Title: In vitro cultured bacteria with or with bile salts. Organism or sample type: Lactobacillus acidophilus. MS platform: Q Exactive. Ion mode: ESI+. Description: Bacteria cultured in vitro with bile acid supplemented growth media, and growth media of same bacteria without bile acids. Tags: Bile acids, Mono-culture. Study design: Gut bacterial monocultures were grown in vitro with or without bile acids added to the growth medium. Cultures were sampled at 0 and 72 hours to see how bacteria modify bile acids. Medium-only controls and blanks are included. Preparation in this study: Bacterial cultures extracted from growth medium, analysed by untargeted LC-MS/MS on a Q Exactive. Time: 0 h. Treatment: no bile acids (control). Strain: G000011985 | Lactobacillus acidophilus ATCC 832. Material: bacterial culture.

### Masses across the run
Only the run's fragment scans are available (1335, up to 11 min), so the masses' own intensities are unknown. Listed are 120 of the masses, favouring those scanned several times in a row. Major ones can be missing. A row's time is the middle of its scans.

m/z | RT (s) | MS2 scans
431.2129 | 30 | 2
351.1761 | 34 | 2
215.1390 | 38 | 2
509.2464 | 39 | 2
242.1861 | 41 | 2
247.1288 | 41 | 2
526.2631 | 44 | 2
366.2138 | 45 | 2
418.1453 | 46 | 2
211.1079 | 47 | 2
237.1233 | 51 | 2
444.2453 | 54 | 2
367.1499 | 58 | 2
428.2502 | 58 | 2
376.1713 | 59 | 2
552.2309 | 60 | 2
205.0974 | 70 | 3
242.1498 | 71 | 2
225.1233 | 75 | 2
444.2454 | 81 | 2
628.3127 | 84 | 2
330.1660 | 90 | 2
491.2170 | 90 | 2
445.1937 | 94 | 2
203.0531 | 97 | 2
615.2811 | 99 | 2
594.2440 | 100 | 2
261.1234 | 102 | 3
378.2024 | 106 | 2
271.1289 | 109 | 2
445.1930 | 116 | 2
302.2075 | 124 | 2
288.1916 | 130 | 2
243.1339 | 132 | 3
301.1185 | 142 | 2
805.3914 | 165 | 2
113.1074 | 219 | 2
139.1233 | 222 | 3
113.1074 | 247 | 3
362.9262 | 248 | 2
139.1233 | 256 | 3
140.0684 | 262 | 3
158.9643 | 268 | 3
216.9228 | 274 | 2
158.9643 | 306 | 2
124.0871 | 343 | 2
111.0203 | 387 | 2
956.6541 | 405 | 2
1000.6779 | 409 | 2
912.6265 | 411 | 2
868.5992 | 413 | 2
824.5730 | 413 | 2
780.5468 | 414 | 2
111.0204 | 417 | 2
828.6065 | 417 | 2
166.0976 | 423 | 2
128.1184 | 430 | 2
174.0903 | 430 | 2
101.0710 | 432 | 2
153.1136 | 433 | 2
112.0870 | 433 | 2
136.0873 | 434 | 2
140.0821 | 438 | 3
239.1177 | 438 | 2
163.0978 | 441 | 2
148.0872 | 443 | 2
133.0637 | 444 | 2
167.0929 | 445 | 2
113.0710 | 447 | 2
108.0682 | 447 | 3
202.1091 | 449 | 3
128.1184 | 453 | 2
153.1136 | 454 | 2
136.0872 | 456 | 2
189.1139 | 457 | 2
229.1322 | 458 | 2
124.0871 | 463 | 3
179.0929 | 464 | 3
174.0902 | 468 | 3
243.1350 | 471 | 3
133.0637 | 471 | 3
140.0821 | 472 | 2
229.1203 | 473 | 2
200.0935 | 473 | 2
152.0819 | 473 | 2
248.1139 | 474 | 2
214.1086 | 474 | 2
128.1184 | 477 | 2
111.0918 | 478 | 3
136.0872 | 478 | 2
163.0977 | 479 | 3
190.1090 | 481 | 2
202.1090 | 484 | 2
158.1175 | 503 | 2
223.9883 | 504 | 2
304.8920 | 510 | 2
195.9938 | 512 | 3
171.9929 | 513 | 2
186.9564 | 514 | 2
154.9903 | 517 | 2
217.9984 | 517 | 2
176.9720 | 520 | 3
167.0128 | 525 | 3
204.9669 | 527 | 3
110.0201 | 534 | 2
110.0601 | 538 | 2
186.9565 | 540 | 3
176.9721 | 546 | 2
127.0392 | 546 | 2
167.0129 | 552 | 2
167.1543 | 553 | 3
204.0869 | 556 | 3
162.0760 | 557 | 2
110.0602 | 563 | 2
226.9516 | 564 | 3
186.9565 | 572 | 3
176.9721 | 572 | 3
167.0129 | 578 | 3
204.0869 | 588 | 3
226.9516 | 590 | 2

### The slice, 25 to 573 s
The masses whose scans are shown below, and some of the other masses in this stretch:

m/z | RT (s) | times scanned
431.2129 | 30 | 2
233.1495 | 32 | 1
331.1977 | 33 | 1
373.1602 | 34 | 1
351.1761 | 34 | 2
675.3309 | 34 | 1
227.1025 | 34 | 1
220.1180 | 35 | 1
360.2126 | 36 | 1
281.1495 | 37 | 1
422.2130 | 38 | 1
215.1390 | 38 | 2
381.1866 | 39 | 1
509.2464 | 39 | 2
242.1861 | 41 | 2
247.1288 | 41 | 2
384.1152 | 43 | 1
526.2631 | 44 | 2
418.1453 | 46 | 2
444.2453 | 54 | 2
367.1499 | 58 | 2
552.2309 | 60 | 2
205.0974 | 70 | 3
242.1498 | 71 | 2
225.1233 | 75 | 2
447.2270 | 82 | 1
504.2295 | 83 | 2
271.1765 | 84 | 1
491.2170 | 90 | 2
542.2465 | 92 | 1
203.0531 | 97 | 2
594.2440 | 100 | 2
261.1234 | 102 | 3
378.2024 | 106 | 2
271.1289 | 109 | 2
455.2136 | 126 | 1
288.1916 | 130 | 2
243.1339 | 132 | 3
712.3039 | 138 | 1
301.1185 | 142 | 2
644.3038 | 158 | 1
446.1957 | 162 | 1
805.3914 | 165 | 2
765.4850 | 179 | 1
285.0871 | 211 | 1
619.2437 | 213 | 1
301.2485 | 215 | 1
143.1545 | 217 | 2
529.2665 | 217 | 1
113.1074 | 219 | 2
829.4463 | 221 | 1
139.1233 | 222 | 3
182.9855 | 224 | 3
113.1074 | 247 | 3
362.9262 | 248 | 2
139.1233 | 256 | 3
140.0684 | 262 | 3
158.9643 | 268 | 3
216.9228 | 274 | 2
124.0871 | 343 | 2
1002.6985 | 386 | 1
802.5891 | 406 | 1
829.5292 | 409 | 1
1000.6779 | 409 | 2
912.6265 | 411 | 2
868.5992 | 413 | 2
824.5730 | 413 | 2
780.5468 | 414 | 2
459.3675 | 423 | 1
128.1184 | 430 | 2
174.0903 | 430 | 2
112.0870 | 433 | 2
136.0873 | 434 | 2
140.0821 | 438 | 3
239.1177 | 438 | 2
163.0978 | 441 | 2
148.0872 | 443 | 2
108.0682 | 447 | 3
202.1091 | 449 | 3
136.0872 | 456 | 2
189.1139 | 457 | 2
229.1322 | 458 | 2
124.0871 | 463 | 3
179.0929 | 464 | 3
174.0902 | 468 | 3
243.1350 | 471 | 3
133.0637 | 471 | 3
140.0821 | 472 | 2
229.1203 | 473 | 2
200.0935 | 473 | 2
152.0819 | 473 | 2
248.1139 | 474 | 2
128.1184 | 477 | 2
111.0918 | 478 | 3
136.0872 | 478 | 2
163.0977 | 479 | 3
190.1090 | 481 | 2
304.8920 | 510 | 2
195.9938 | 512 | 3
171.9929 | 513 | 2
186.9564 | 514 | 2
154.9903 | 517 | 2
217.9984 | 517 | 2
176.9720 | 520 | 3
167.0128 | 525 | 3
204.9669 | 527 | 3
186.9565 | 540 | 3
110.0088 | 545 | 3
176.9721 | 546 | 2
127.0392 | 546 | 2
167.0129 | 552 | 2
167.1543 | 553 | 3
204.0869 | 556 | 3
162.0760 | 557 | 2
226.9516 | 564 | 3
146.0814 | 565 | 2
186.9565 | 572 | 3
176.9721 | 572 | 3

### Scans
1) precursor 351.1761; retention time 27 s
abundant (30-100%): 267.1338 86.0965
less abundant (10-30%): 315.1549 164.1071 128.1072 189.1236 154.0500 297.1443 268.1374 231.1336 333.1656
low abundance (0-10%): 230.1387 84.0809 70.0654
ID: Likely formula C14H26N2O8 ([M+H]+, ion C14H27N2O8+). A better scan would help confirm this.
Assigned peaks:
  333.1656 = C14H25N2O7+
  315.1549 = C14H23N2O6+
  297.1443 = C14H21N2O5+
  267.1338 = C13H19N2O4+
  231.1336 = C10H19N2O4+
  230.1387 = C11H20NO4+
  189.1236 = C8H17N2O3+
  164.1071 = C10H14NO+
  154.0500 = C7H8NO3+
  128.1072 = C7H14NO+
  86.0965 = C5H12N+
  84.0809 = C5H10N+
  70.0654 = C4H8N+

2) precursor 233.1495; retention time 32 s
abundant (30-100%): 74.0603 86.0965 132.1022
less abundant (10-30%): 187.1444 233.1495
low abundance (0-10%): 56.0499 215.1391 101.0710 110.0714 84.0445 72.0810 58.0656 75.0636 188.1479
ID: Likely formula C10H20N2O4 ([M+H]+, ion C10H21N2O4+).
Assigned peaks:
  233.1495 = precursor
  215.1391 = C10H19N2O3+
  187.1444 = C9H19N2O2+
  132.1022 = C6H14NO2+
  101.0710 = C4H9N2O+
  86.0965 = C5H12N+
  74.0603 = C3H8NO+
  56.0499 = C3H6N+

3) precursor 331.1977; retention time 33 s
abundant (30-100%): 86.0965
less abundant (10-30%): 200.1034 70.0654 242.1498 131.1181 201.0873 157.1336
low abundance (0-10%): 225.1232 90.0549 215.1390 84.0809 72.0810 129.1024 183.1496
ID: [M+H]+ of C14H26N4O5; a weak lead is Leu-Gln-Ala, CC(C)CC(N)C(=O)NC(CCC(N)=O)C(=O)NC(C)C(=O)O or something close to it.
Assigned peaks:
  242.1498 = C11H20N3O3+
  225.1232 = C11H17N2O3+
  215.1390 = C10H19N2O3+
  201.0873 = C8H13N2O4+
  200.1034 = C8H14N3O3+
  183.1496 = C10H19N2O+
  157.1336 = C8H17N2O+
  131.1181 = C6H15N2O+
  129.1024 = C6H13N2O+
  90.0549 = C3H8NO2+
  86.0965 = C5H12N+
  84.0809 = C5H10N+
  72.0810 = C4H10N+
  70.0654 = C4H8N+

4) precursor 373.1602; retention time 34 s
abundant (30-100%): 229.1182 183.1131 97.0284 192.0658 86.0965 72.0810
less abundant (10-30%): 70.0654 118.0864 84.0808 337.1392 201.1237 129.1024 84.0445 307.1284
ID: Best ion formula, uncertain: C16H25N2O8+.
Assigned peaks:
  337.1392 = C16H21N2O6+
  307.1284 = C15H19N2O5+
  229.1182 = C10H17N2O4+
  201.1237 = C9H17N2O3+
  192.0658 = C10H10NO3+
  183.1131 = C9H15N2O2+
  129.1024 = C6H13N2O+
  118.0864 = C5H12NO2+
  97.0284 = C5H5O2+
  86.0965 = C5H12N+
  84.0808 = C5H10N+
  84.0445 = C4H6NO+
  72.0810 = C4H10N+
  70.0654 = C4H8N+

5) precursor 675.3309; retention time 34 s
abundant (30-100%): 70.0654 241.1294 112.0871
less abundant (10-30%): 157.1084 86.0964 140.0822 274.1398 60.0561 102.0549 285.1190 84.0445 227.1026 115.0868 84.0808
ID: Best ion formula, uncertain: C27H47N8O12+.
Assigned peaks:
  274.1398 = C11H20N3O5+
  241.1294 = C10H17N4O3+
  227.1026 = C10H15N2O4+
  157.1084 = C6H13N4O+
  140.0822 = C6H10N3O+
  115.0868 = C5H11N2O+
  112.0871 = C5H10N3+
  102.0549 = C4H8NO2+
  86.0964 = C5H12N+
  84.0808 = C5H10N+
  84.0445 = C4H6NO+
  70.0654 = C4H8N+

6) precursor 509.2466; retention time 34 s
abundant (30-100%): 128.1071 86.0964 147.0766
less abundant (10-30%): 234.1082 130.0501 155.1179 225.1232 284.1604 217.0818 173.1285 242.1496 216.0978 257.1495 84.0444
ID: Likely formula C20H36N4O11 ([M+H]+, ion C20H37N4O11+).
Assigned peaks:
  284.1604 = C13H22N3O4+
  257.1495 = C12H21N2O4+
  242.1496 = C11H20N3O3+
  234.1082 = C8H16N3O5+
  225.1232 = C11H17N2O3+
  217.0818 = C8H13N2O5+
  216.0978 = C8H14N3O4+
  173.1285 = C8H17N2O2+
  155.1179 = C8H15N2O+
  147.0766 = C5H11N2O3+
  130.0501 = C5H8NO3+
  128.1071 = C7H14NO+
  86.0964 = C5H12N+
  84.0444 = C4H6NO+

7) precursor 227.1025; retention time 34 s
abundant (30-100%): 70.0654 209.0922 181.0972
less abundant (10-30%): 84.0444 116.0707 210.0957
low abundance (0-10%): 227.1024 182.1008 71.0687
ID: [M+H]+ of C10H14N2O4; a weak lead is Cyclo(Pro-Glu), O=C(O)CCC1NC(=O)C2CCCN2C1=O or something close to it.
Assigned peaks:
  227.1024 = precursor
  209.0922 = C10H13N2O3+
  181.0972 = C9H13N2O2+
  116.0707 = C5H10NO2+
  84.0444 = C4H6NO+
  70.0654 = C4H8N+

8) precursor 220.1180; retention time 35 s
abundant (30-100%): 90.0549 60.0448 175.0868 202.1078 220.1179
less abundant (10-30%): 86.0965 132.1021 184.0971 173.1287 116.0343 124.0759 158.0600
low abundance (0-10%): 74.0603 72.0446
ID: [M+H]+ of C9H17NO5, probably pantothenic acid, CC(C)(CO)C(O)C(=O)NCCC(=O)O.
Assigned peaks:
  220.1179 = precursor
  202.1078 = C9H16NO4+
  184.0971 = C9H14NO3+
  132.1021 = C6H14NO2+
  124.0759 = C7H10NO+
  116.0343 = C4H6NO3+
  90.0549 = C3H8NO2+
  86.0965 = C5H12N+
  74.0603 = C3H8NO+
  72.0446 = C3H6NO+
  60.0448 = C2H6NO+
Chance of each structure for C9H17NO5 [M+H]+:
  0.82 pantothenic acid, CC(C)(CO)C(O)C(=O)NCCC(=O)O
  0.18 not listed

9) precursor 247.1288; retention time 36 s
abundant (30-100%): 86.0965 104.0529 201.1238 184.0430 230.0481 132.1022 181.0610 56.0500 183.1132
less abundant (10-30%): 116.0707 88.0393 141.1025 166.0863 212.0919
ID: [M+H]+ of C10H18N2O5; a weak lead is Asp-Ile, CCC(C)C(NC(=O)C(N)CC(=O)O)C(=O)O or something close to it.
Assigned peaks:
  212.0919 = C10H14NO4+
  201.1238 = C9H17N2O3+
  183.1132 = C9H15N2O2+
  181.0610 = C8H9N2O3+
  166.0863 = C9H12NO2+
  141.1025 = C7H13N2O+
  132.1022 = C6H14NO2+
  116.0707 = C5H10NO2+
  88.0393 = C3H6NO2+
  86.0965 = C5H12N+
  56.0500 = C3H6N+

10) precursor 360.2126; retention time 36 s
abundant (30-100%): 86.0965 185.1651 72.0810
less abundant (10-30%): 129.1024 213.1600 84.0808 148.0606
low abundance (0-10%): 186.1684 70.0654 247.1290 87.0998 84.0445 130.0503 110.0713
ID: Likely formula C16H29N3O6 ([M+H]+, ion C16H30N3O6+).
Assigned peaks:
  247.1290 = C10H19N2O5+
  213.1600 = C11H21N2O2+
  185.1651 = C10H21N2O+
  148.0606 = C5H10NO4+
  129.1024 = C6H13N2O+
  86.0965 = C5H12N+
  84.0808 = C5H10N+
  72.0810 = C4H10N+
  70.0654 = C4H8N+
Chance of each structure for C16H29N3O6 [M+H]+:
  0.06 Val-Ile-Glu, CCC(C)C(NC(=O)C(N)C(C)C)C(=O)NC(CCC(=O)O)C(=O)O
  0.04 Leu-Val-Glu, CC(C)CC(N)C(=O)NC(C(=O)NC(CCC(=O)O)C(=O)O)C(C)C
  0.04 Ile-Val-Glu, CCC(C)C(N)C(=O)NC(C(=O)NC(CCC(=O)O)C(=O)O)C(C)C
  0.86 not listed

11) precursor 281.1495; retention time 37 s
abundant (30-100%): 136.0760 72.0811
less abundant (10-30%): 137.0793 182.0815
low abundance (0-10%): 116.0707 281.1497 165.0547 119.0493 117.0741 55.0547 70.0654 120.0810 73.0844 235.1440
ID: The ion is C14H21N2O4+.
Assigned peaks:
  281.1497 = precursor
  182.0815 = C9H12NO3+
  165.0547 = C9H9O3+
  136.0760 = C8H10NO+
  119.0493 = C8H7O+
  116.0707 = C5H10NO2+
  72.0811 = C4H10N+
  55.0547 = C4H7+

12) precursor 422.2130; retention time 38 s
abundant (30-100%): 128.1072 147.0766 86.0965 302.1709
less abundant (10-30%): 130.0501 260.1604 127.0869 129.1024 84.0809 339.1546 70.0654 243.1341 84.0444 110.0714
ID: Likely formula C17H31N3O9 ([M+H]+, ion C17H32N3O9+).
Assigned peaks:
  339.1546 = C16H23N2O6+
  302.1709 = C13H24N3O5+
  260.1604 = C11H22N3O4+
  243.1341 = C11H19N2O4+
  147.0766 = C5H11N2O3+
  130.0501 = C5H8NO3+
  129.1024 = C6H13N2O+
  128.1072 = C7H14NO+
  127.0869 = C6H11N2O+
  110.0714 = C5H8N3+
  86.0965 = C5H12N+
  84.0809 = C5H10N+
  84.0444 = C4H6NO+
  70.0654 = C4H8N+

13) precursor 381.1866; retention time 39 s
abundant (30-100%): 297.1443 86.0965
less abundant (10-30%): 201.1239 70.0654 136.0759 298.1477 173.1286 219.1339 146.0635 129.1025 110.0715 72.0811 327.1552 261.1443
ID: Likely formula C15H28N2O9 ([M+H]+, ion C15H29N2O9+).
Assigned peaks:
  327.1552 = C15H23N2O6+
  297.1443 = C14H21N2O5+
  261.1443 = C11H21N2O5+
  219.1339 = C9H19N2O4+
  201.1239 = C9H17N2O3+
  173.1286 = C8H17N2O2+
  136.0759 = C8H10NO+
  129.1025 = C6H13N2O+
  86.0965 = C5H12N+
  72.0811 = C4H10N+
  70.0654 = C4H8N+

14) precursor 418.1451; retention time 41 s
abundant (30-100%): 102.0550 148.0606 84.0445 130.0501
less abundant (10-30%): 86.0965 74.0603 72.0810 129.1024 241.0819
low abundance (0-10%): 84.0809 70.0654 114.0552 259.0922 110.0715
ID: Best ion formula, uncertain: C16H24N3O10+.
Assigned peaks:
  259.0922 = C10H15N2O6+
  241.0819 = C10H13N2O5+
  148.0606 = C5H10NO4+
  130.0501 = C5H8NO3+
  129.1024 = C6H13N2O+
  114.0552 = C5H8NO2+
  110.0715 = C5H8N3+
  102.0550 = C4H8NO2+
  86.0965 = C5H12N+
  84.0809 = C5H10N+
  84.0445 = C4H6NO+
  74.0603 = C3H8NO+
  72.0810 = C4H10N+
  70.0654 = C4H8N+

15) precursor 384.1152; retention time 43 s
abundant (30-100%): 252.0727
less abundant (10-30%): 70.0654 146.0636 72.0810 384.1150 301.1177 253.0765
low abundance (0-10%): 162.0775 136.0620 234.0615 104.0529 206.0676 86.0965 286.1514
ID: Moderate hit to S-N6-succinyladenosine, OC1C(O)C(CO)OC1n1cnc2c(NC(CC(=O)O)C(=O)O)ncnc21; C14H17N5O8 as [M+H]+. The formula is firmer than the structure.
Assigned peaks:
  384.1150 = precursor
  252.0727 = C9H10N5O4+
  206.0676 = C8H8N5O2+
  162.0775 = C7H8N5+
  136.0620 = C5H6N5+

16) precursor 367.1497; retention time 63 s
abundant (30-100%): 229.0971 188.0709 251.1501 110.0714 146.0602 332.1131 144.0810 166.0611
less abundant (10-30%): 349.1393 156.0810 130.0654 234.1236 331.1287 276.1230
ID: Likely formula C17H22N2O7 ([M+H]+, ion C17H23N2O7+).
Assigned peaks:
  349.1393 = C17H21N2O6+
  332.1131 = C17H18NO6+
  331.1287 = C17H19N2O5+
  276.1230 = C15H18NO4+
  229.0971 = C13H13N2O2+
  188.0709 = C11H10NO2+
  156.0810 = C11H10N+
  146.0602 = C9H8NO+
  144.0810 = C10H10N+
  130.0654 = C9H8N+
Chance of each structure for C17H22N2O7 [M+H]+:
  0.09 1-beta-D-Glucopyranosyl-L-tryptophan, NC(Cc1cn(C2OC(CO)C(O)C(O)C2O)c2ccccc12)C(=O)O
  0.06 Tryptophan 2-C-mannoside, NC(Cc1c(C2OC(CO)C(O)C(O)C2O)[nH]c2ccccc12)C(=O)O
  0.85 not listed

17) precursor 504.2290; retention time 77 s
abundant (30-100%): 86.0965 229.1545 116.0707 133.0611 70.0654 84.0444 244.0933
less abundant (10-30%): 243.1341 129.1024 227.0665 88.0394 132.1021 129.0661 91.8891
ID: Likely formula C20H33N5O10 ([M+H]+, ion C20H34N5O10+). A better scan would help confirm this.
Assigned peaks:
  244.0933 = C9H14N3O5+
  243.1341 = C11H19N2O4+
  229.1545 = C11H21N2O3+
  227.0665 = C9H11N2O5+
  133.0611 = C4H9N2O3+
  132.1021 = C6H14NO2+
  129.1024 = C6H13N2O+
  129.0661 = C5H9N2O2+
  116.0707 = C5H10NO2+
  88.0394 = C3H6NO2+
  86.0965 = C5H12N+
  84.0444 = C4H6NO+
  70.0654 = C4H8N+

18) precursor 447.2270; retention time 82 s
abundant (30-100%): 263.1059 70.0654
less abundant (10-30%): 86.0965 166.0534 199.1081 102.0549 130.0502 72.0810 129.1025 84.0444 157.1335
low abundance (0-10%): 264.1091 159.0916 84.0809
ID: Likely formula C19H34N4O6S ([M+H]+, ion C19H35N4O6S+).
Assigned peaks:
  263.1059 = C10H19N2O4S+
  199.1081 = C9H15N2O3+
  166.0534 = C5H12NO3S+
  159.0916 = C10H11N2+
  157.1335 = C8H17N2O+
  130.0502 = C5H8NO3+
  129.1025 = C6H13N2O+
  102.0549 = C4H8NO2+
  86.0965 = C5H12N+
  84.0809 = C5H10N+
  84.0444 = C4H6NO+
  72.0810 = C4H10N+
  70.0654 = C4H8N+

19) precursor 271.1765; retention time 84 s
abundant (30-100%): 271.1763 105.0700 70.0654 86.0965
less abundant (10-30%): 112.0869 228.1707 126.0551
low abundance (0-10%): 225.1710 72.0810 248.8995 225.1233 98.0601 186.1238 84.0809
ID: Likely formula C12H22N4O3 ([M+H]+, ion C12H23N4O3+).
Assigned peaks:
  271.1763 = precursor
  228.1707 = C11H22N3O2+
  225.1710 = C11H21N4O+
  225.1233 = C11H17N2O3+
  186.1238 = C8H16N3O2+
  126.0551 = C6H8NO2+
  112.0869 = C5H10N3+
  105.0700 = C8H9+
  98.0601 = C5H8NO+
  86.0965 = C5H12N+
  84.0809 = C5H10N+
  72.0810 = C4H10N+
  70.0654 = C4H8N+

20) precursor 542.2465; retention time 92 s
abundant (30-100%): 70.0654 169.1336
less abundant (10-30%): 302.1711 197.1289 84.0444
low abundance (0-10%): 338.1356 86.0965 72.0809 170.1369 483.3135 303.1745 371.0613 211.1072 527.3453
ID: Likely formula C23H35N5O10 ([M+H]+, ion C23H36N5O10+).
Assigned peaks:
  338.1356 = C15H20N3O6+
  302.1711 = C13H24N3O5+
  211.1072 = C10H15N2O3+
  197.1289 = C10H17N2O2+
  169.1336 = C9H17N2O+
  86.0965 = C5H12N+
  84.0444 = C4H6NO+
  72.0809 = C4H10N+
  70.0654 = C4H8N+
Chance of each structure for C23H35N5O10 [M+H]+:
  0.19 CC(C)C(NC(=O)C1CCCN1C(=O)C(CCC(=O)O)NC(=O)C1CCC(=O)N1)C(=O)NC(CO)C(=O)O (in silico)
  0.81 not listed

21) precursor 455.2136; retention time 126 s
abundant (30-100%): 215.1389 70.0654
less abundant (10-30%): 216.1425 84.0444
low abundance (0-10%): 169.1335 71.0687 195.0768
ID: The ion is C20H31N4O8+.
Assigned peaks:
  215.1389 = C10H19N2O3+
  169.1335 = C9H17N2O+
  84.0444 = C4H6NO+
  70.0654 = C4H8N+

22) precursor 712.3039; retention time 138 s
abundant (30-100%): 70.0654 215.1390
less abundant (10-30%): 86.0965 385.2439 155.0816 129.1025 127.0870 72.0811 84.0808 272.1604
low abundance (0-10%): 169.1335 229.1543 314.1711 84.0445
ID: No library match. Tentative formulas, best first: C31H46N5O14+, score 0.10. Small ions: 169.1335 C9H17N2O+, 155.0816 C7H11N2O2+, 129.1025 C6H13N2O+, 127.0870 C6H11N2O+, 86.0965 C5H12N+, 84.0808 C5H10N+, 84.0445 C4H6NO+, 72.0811 C4H10N+, 70.0654 C4H8N+.

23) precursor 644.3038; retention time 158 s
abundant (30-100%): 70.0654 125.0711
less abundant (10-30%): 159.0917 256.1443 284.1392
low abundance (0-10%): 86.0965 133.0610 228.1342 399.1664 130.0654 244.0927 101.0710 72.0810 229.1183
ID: Likely formula C30H41N7O9 ([M+H]+, ion C30H42N7O9+).
Assigned peaks:
  284.1392 = C16H18N3O2+
  256.1443 = C15H18N3O+
  244.0927 = C9H14N3O5+
  229.1183 = C10H17N2O4+
  228.1342 = C10H18N3O3+
  159.0917 = C10H11N2+
  133.0610 = C4H9N2O3+
  130.0654 = C9H8N+
  125.0711 = C6H9N2O+
  101.0710 = C4H9N2O+
  86.0965 = C5H12N+
  72.0810 = C4H10N+
  70.0654 = C4H8N+
Chance of each structure for C30H41N7O9 [M+H]+:
  0.19 CC(C)C(NC(=O)C(CCC(N)=O)NC(=O)C(CC(=O)O)NC(=O)C(Cc1c[nH]c2ccccc12)NC(=O)C1CCCN1)C(=O)O (in silico)
  0.81 not listed

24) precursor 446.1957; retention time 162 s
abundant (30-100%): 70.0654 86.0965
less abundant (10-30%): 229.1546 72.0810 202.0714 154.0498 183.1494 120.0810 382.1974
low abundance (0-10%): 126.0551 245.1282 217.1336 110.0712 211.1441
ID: Likely formula C19H31N3O7S ([M+H]+, ion C19H32N3O7S+).
Assigned peaks:
  382.1974 = C18H28N3O6+
  245.1282 = C14H17N2O2+
  229.1546 = C11H21N2O3+
  217.1336 = C13H17N2O+
  211.1441 = C11H19N2O2+
  202.0714 = C8H12NO5+
  183.1494 = C10H19N2O+
  154.0498 = C7H8NO3+
  126.0551 = C6H8NO2+
  120.0810 = C8H10N+
  110.0712 = C5H8N3+
  86.0965 = C5H12N+
  72.0810 = C4H10N+
  70.0654 = C4H8N+

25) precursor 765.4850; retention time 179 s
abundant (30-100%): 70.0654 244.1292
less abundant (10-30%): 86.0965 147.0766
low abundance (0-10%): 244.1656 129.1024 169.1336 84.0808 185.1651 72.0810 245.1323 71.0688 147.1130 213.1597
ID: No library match. Formula: undetermined. Small ions: 169.1336 C9H17N2O+, 147.1130 C6H15N2O2+, 147.0766 C5H11N2O3+, 129.1024 C6H13N2O+, 86.0965 C5H12N+, 84.0808 C5H10N+, 72.0810 C4H10N+, 70.0654 C4H8N+.

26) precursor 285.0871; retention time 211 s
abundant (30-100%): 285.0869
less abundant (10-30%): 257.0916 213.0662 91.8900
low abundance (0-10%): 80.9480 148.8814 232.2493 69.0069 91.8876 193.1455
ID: Likely formula C15H12N2O4 ([M+H]+, ion C15H13N2O4+).
Assigned peaks:
  285.0869 = precursor
  257.0916 = C14H13N2O3+
  213.0662 = C12H9N2O2+
Chance of each structure for C15H12N2O4 [M+H]+:
  0.32 Deoxynyboquinone, Cc1cc(O)nc2c1C(=O)c1c(C)cc(=O)n(C)c1C2=O
  0.12 2-(3,5-dimethoxyphenyl)pyrrolo[3,4-c]pyridine-1,3-dione, COc1cc(OC)cc(N2C(=O)c3ccncc3C2=O)c1
  0.56 not listed

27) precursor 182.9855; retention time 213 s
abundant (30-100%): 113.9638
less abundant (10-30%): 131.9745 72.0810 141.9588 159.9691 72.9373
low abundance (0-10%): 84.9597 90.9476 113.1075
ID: Probably not a sample metabolite as such: iron adduct ion, FeC5H7N2O2+.

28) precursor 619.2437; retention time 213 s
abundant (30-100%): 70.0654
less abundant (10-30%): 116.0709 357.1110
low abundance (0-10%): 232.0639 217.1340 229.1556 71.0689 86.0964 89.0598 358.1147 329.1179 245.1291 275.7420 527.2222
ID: Likely formula C29H38N4O9S ([M+H]+, ion C29H39N4O9S+). Class: Carboxylic acids and derivatives.
Assigned peaks:
  357.1110 = C15H21N2O6S+
  232.0639 = C9H14NO4S+
  229.1556 = C11H21N2O3+
  217.1340 = C13H17N2O+
  116.0709 = C5H10NO2+
  89.0598 = C4H9O2+
  86.0964 = C5H12N+
  70.0654 = C4H8N+

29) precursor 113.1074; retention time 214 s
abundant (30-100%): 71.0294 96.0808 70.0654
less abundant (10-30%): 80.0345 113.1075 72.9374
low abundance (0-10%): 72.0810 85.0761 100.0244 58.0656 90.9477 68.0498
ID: Likely formula C6H12N2 ([M+H]+, ion C6H13N2+). Some main peaks are unassigned, so the spectrum may be mixed.

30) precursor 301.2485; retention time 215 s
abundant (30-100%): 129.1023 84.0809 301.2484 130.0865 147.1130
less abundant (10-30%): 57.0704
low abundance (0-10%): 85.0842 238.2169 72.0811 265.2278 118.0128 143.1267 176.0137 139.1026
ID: Tentatively Lys-C10:0, CCCCCCCCCC(=O)NC(CCCCN)C(=O)O (C16H32N2O3, [M+H]+).
Assigned peaks:
  301.2484 = precursor
  265.2278 = C16H29N2O+
  238.2169 = C15H28NO+
  147.1130 = C6H15N2O2+
  130.0865 = C6H12NO2+
  129.1023 = C6H13N2O+
  84.0809 = C5H10N+
  72.0811 = C4H10N+
  57.0704 = C4H9+
Chance of each structure for C16H32N2O3 [M+H]+:
  0.63 Lys-C10:0, CCCCCCCCCC(=O)NC(CCCCN)C(=O)O
  0.37 not listed

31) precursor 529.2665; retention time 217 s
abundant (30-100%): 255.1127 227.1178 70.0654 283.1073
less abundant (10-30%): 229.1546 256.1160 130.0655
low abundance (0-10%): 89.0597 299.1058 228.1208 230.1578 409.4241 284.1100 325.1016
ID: Best ion formula, uncertain: C27H37N4O7+. This ion alone may not settle the call.
Assigned peaks:
  283.1073 = C16H15N2O3+
  255.1127 = C15H15N2O2+
  229.1546 = C11H21N2O3+
  227.1178 = C14H15N2O+
  130.0655 = C9H8N+
  70.0654 = C4H8N+

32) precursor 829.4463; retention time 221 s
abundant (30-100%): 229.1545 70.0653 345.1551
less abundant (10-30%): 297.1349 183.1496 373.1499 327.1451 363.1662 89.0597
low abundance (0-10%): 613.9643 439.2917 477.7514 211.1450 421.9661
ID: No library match. Formula: undetermined. Small ions: 89.0597 C4H9O2+, 70.0653 C4H8N+.

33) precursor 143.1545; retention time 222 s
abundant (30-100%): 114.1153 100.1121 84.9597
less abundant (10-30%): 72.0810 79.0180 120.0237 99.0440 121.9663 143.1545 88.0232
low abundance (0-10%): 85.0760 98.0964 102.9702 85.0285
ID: Likely formula C8H18N2 ([M+H]+, ion C8H19N2+).
Assigned peaks:
  143.1545 = precursor
  100.1121 = C6H14N+
  98.0964 = C6H12N+
  85.0760 = C4H9N2+
  72.0810 = C4H10N+

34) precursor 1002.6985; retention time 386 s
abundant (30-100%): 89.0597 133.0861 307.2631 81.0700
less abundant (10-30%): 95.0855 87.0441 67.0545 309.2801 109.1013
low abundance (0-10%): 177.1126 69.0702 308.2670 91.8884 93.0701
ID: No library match. Formula: undetermined. Small ions: 133.0861 C6H13O3+, 109.1013 C8H13+, 95.0855 C7H11+, 93.0701 C7H9+, 89.0597 C4H9O2+, 87.0441 C4H7O2+, 81.0700 C6H9+, 69.0702 C5H9+, 67.0545 C5H7+.

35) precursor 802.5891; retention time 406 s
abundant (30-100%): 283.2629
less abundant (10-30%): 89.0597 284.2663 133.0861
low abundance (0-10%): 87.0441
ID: Likely CCCCCCCCCCCCCCCC(=O)OCCOCCOCCOCCOCCOCCOCCOCCOCCOCCOCCOCCO or a close isomer (C40H80O14, [M+NH4]+). Class: Fatty Acyls.
Assigned peaks:
  283.2629 = C18H35O2+
  133.0861 = C6H13O3+
  89.0597 = C4H9O2+

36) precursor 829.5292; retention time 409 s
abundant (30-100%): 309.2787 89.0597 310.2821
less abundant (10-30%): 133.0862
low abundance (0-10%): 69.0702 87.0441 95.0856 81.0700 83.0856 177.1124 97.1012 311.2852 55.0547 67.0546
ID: Comes out with scan 35, and together they fit one molecule, C40H80O14, as [M+NH4]+ there and [M+2Na-H]+ here. Without that clue: Likely formula C42H78O14 ([M+Na]+, ion C42H78NaO14+). This ion alone may not settle the call.
Assigned peaks:
  309.2787 = C20H37O2+
  177.1124 = C8H17O4+
  133.0862 = C6H13O3+
  97.1012 = C7H13+
  95.0856 = C7H11+
  89.0597 = C4H9O2+
  87.0441 = C4H7O2+
  83.0856 = C6H11+
  81.0700 = C6H9+
  69.0702 = C5H9+

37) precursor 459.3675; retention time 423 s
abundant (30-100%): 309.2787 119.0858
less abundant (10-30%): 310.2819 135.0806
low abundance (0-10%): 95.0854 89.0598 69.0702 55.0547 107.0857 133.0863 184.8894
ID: Likely formula C26H50O6 ([M+H]+, ion C26H51O6+).
Assigned peaks:
  309.2787 = C20H37O2+
  135.0806 = C9H11O+
  119.0858 = C9H11+
  95.0854 = C7H11+
  69.0702 = C5H9+

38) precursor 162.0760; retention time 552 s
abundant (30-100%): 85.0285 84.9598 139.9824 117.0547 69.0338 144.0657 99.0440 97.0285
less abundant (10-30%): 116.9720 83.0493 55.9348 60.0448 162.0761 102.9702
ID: Best ion formula, uncertain: C6H12NO4+.
Assigned peaks:
  162.0761 = precursor
  144.0657 = C6H10NO3+
  117.0547 = C5H9O3+
  99.0440 = C5H7O2+
  97.0285 = C5H5O2+
  85.0285 = C4H5O2+
  83.0493 = C5H7O+
  69.0338 = C4H5O+
  60.0448 = C2H6NO+
Chance of each structure:
  0.06 2-amino-6-(hydroxymethyl)oxane-3,4,5-triol, NC1OC(CO)C(O)C(O)C1O as [M+H-H2O]+
  0.04 2,5,7-trioxatricyclo[4.2.1.03,8]nonan-9-ol, OC1C2OCC3OC1C3O2 as [M+NH4]+
  0.90 not listed

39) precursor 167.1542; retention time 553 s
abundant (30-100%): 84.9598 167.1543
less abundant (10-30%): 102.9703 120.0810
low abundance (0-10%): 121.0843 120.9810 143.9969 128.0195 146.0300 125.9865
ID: Best ion formula, uncertain: C10H19N2+. The call may need more than this one scan. Some main peaks are unassigned, so the spectrum may be mixed.

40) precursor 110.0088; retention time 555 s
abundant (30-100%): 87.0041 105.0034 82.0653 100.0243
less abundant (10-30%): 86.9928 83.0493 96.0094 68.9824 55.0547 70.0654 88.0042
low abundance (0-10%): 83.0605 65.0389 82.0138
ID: Probably not a sample metabolite as such: magnesium adduct ion, MgC3H4NO2+.

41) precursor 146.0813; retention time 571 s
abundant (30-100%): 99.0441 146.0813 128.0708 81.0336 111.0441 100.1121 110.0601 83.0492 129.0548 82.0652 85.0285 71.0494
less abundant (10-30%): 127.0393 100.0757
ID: The ion is C6H12NO3+.
Assigned peaks:
  146.0813 = precursor
  129.0548 = C6H9O3+
  128.0708 = C6H10NO2+
  111.0441 = C6H7O2+
  110.0601 = C6H8NO+
  100.0757 = C5H10NO+
  99.0441 = C5H7O2+
  85.0285 = C4H5O2+
  83.0492 = C5H7O+
  82.0652 = C5H8N+
  81.0336 = C5H5O+
  71.0494 = C4H7O+

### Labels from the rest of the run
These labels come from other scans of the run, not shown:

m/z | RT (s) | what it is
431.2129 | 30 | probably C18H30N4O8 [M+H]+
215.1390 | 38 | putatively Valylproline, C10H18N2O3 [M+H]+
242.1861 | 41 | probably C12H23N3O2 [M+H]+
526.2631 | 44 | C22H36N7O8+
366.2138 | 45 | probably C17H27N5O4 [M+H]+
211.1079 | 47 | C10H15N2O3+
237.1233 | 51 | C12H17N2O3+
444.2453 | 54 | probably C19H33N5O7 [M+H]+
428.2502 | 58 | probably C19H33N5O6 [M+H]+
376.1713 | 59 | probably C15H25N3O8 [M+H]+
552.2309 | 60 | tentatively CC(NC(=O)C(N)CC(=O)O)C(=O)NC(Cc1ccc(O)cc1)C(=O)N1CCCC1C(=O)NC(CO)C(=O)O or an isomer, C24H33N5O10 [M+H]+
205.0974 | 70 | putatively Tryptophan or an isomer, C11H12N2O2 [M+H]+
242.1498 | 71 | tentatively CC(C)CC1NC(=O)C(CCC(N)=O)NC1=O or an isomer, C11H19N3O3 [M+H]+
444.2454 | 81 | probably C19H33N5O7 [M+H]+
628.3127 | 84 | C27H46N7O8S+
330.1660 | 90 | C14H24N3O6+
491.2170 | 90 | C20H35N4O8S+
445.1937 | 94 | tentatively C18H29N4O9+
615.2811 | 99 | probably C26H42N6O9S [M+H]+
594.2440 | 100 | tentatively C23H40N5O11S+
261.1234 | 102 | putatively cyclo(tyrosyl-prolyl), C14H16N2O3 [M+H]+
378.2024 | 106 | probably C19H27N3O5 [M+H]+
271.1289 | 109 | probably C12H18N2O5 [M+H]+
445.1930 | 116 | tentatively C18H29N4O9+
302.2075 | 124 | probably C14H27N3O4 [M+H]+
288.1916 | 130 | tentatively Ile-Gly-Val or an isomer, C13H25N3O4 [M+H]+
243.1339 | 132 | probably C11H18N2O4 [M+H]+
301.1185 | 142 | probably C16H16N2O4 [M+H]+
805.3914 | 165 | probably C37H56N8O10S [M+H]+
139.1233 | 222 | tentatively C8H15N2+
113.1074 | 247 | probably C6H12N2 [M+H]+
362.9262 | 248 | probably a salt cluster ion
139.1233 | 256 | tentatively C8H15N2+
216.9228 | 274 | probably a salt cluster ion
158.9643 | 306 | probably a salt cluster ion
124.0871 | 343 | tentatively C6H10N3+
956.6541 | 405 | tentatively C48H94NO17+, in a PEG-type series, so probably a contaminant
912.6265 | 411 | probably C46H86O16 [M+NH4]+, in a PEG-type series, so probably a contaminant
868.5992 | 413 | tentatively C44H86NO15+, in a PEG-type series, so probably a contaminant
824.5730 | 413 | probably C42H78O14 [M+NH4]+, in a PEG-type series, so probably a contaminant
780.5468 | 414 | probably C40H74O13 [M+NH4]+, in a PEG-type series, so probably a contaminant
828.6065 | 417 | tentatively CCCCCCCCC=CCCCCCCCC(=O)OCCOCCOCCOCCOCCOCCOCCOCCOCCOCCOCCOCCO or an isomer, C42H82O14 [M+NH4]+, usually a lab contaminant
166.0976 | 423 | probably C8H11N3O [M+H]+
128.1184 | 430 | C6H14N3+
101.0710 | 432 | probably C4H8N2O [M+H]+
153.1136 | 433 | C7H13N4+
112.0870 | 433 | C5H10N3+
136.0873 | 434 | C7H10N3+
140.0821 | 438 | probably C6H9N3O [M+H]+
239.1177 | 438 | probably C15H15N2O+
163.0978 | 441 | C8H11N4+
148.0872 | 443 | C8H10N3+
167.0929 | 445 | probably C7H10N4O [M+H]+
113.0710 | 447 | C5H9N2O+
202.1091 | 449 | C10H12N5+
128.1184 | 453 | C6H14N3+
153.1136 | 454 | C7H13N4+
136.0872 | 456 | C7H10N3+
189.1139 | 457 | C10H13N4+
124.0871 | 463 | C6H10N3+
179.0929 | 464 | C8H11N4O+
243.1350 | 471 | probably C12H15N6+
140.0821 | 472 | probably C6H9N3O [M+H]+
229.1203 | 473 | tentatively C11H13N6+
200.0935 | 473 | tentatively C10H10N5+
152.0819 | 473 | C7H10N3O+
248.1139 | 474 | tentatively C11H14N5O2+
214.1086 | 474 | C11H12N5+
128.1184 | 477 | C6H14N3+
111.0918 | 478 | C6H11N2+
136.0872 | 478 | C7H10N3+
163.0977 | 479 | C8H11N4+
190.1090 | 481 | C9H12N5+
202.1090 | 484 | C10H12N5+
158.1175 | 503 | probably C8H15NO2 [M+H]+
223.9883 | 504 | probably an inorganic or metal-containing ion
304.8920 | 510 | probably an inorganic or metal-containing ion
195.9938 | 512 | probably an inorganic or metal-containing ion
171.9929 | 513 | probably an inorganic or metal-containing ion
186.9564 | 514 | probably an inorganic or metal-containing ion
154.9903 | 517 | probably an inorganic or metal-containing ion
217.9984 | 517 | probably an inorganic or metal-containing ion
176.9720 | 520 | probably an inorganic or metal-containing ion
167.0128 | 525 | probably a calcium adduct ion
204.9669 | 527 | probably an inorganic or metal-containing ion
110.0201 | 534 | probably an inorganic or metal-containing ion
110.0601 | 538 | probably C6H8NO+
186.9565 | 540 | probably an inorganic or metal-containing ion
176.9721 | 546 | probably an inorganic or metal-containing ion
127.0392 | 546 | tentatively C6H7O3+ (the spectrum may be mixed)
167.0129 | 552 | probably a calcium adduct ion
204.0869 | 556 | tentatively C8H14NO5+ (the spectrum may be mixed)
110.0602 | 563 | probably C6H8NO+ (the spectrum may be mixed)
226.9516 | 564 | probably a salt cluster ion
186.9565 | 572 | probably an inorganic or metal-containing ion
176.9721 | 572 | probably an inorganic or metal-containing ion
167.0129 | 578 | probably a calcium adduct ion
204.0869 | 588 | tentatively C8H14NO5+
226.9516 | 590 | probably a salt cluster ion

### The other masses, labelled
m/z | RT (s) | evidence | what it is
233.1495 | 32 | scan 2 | probably C10H20N2O4 [M+H]+
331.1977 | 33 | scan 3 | tentatively Leu-Gln-Ala or an isomer, C14H26N4O5 [M+H]+
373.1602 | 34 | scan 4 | tentatively C16H25N2O8+
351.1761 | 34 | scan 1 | probably C14H26N2O8 [M+H]+
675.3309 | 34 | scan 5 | tentatively C27H47N8O12+
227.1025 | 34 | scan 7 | tentatively Cyclo(Pro-Glu) or an isomer, C10H14N2O4 [M+H]+
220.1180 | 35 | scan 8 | likely pantothenic acid, C9H17NO5 [M+H]+
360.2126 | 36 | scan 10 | probably C16H29N3O6 [M+H]+
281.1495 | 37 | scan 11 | C14H21N2O4+
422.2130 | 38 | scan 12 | probably C17H31N3O9 [M+H]+
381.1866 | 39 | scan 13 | probably C15H28N2O9 [M+H]+
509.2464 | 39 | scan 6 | probably C20H36N4O11 [M+H]+
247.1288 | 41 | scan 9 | tentatively Asp-Ile or an isomer, C10H18N2O5 [M+H]+
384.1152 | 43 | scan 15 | tentatively S-N6-succinyladenosine or an isomer, C14H17N5O8 [M+H]+
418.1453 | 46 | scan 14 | tentatively C16H24N3O10+
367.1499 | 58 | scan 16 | probably C17H22N2O7 [M+H]+
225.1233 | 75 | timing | probably [M+H-NH3]+ of the molecule that gives 242.1498 (tentatively CC(C)CC1NC(=O)C(CCC(N)=O)NC1=O or an isomer)
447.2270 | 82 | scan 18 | probably C19H34N4O6S [M+H]+
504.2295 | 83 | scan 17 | probably C20H33N5O10 [M+H]+
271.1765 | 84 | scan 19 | probably C12H22N4O3 [M+H]+
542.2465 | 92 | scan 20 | probably C23H35N5O10 [M+H]+
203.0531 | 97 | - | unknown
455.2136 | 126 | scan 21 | C20H31N4O8+
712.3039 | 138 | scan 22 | unknown
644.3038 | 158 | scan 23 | probably C30H41N7O9 [M+H]+
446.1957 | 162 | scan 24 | probably C19H31N3O7S [M+H]+
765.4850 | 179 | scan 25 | unknown
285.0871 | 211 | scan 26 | probably C15H12N2O4 [M+H]+
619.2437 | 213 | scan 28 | probably C29H38N4O9S [M+H]+
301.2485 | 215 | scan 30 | tentatively Lys-C10:0, C16H32N2O3 [M+H]+
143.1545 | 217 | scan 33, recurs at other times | probably C8H18N2 [M+H]+ (perhaps background, or a peak's tail)
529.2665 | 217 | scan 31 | tentatively C27H37N4O7+
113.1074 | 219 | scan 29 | probably C6H12N2 [M+H]+ (the spectrum may be mixed)
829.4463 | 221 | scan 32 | unknown
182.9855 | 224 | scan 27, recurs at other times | probably an iron adduct ion (perhaps background, or a peak's tail)
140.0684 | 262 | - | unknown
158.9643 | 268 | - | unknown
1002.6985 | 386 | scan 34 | unknown
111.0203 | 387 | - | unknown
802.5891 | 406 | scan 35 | likely CCCCCCCCCCCCCCCC(=O)OCCOCCOCCOCCOCCOCCOCCOCCOCCOCCOCCOCCO or an isomer, C40H80O14 [M+NH4]+, usually a lab contaminant
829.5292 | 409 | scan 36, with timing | probably C42H78O14 [M+Na]+, though it may just be [M+2Na-H]+ of the molecule that gives 802.5891 (C40H80O14), usually a lab contaminant
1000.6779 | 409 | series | probably an ethoxylated polymer, in a series with steps of C2H4O
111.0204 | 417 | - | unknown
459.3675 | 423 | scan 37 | probably C26H50O6 [M+H]+
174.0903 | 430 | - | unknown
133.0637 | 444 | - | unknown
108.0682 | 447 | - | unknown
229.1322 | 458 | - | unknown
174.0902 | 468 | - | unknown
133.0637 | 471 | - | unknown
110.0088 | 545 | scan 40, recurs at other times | probably a magnesium adduct ion (perhaps background, or a peak's tail)
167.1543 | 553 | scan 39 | tentatively C10H19N2+ (the spectrum may be mixed)
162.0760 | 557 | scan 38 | tentatively C6H12NO4+
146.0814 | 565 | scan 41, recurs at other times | C6H12NO3+ (perhaps background, or a peak's tail)

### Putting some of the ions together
- At 71 s, 2 masses probably come from one molecule, tentatively CC(C)CC1NC(=O)C(CCC(N)=O)NC1=O or an isomer (C11H19N3O3): 242.1498 [M+H]+ and 225.1233 [M+H-NH3]+.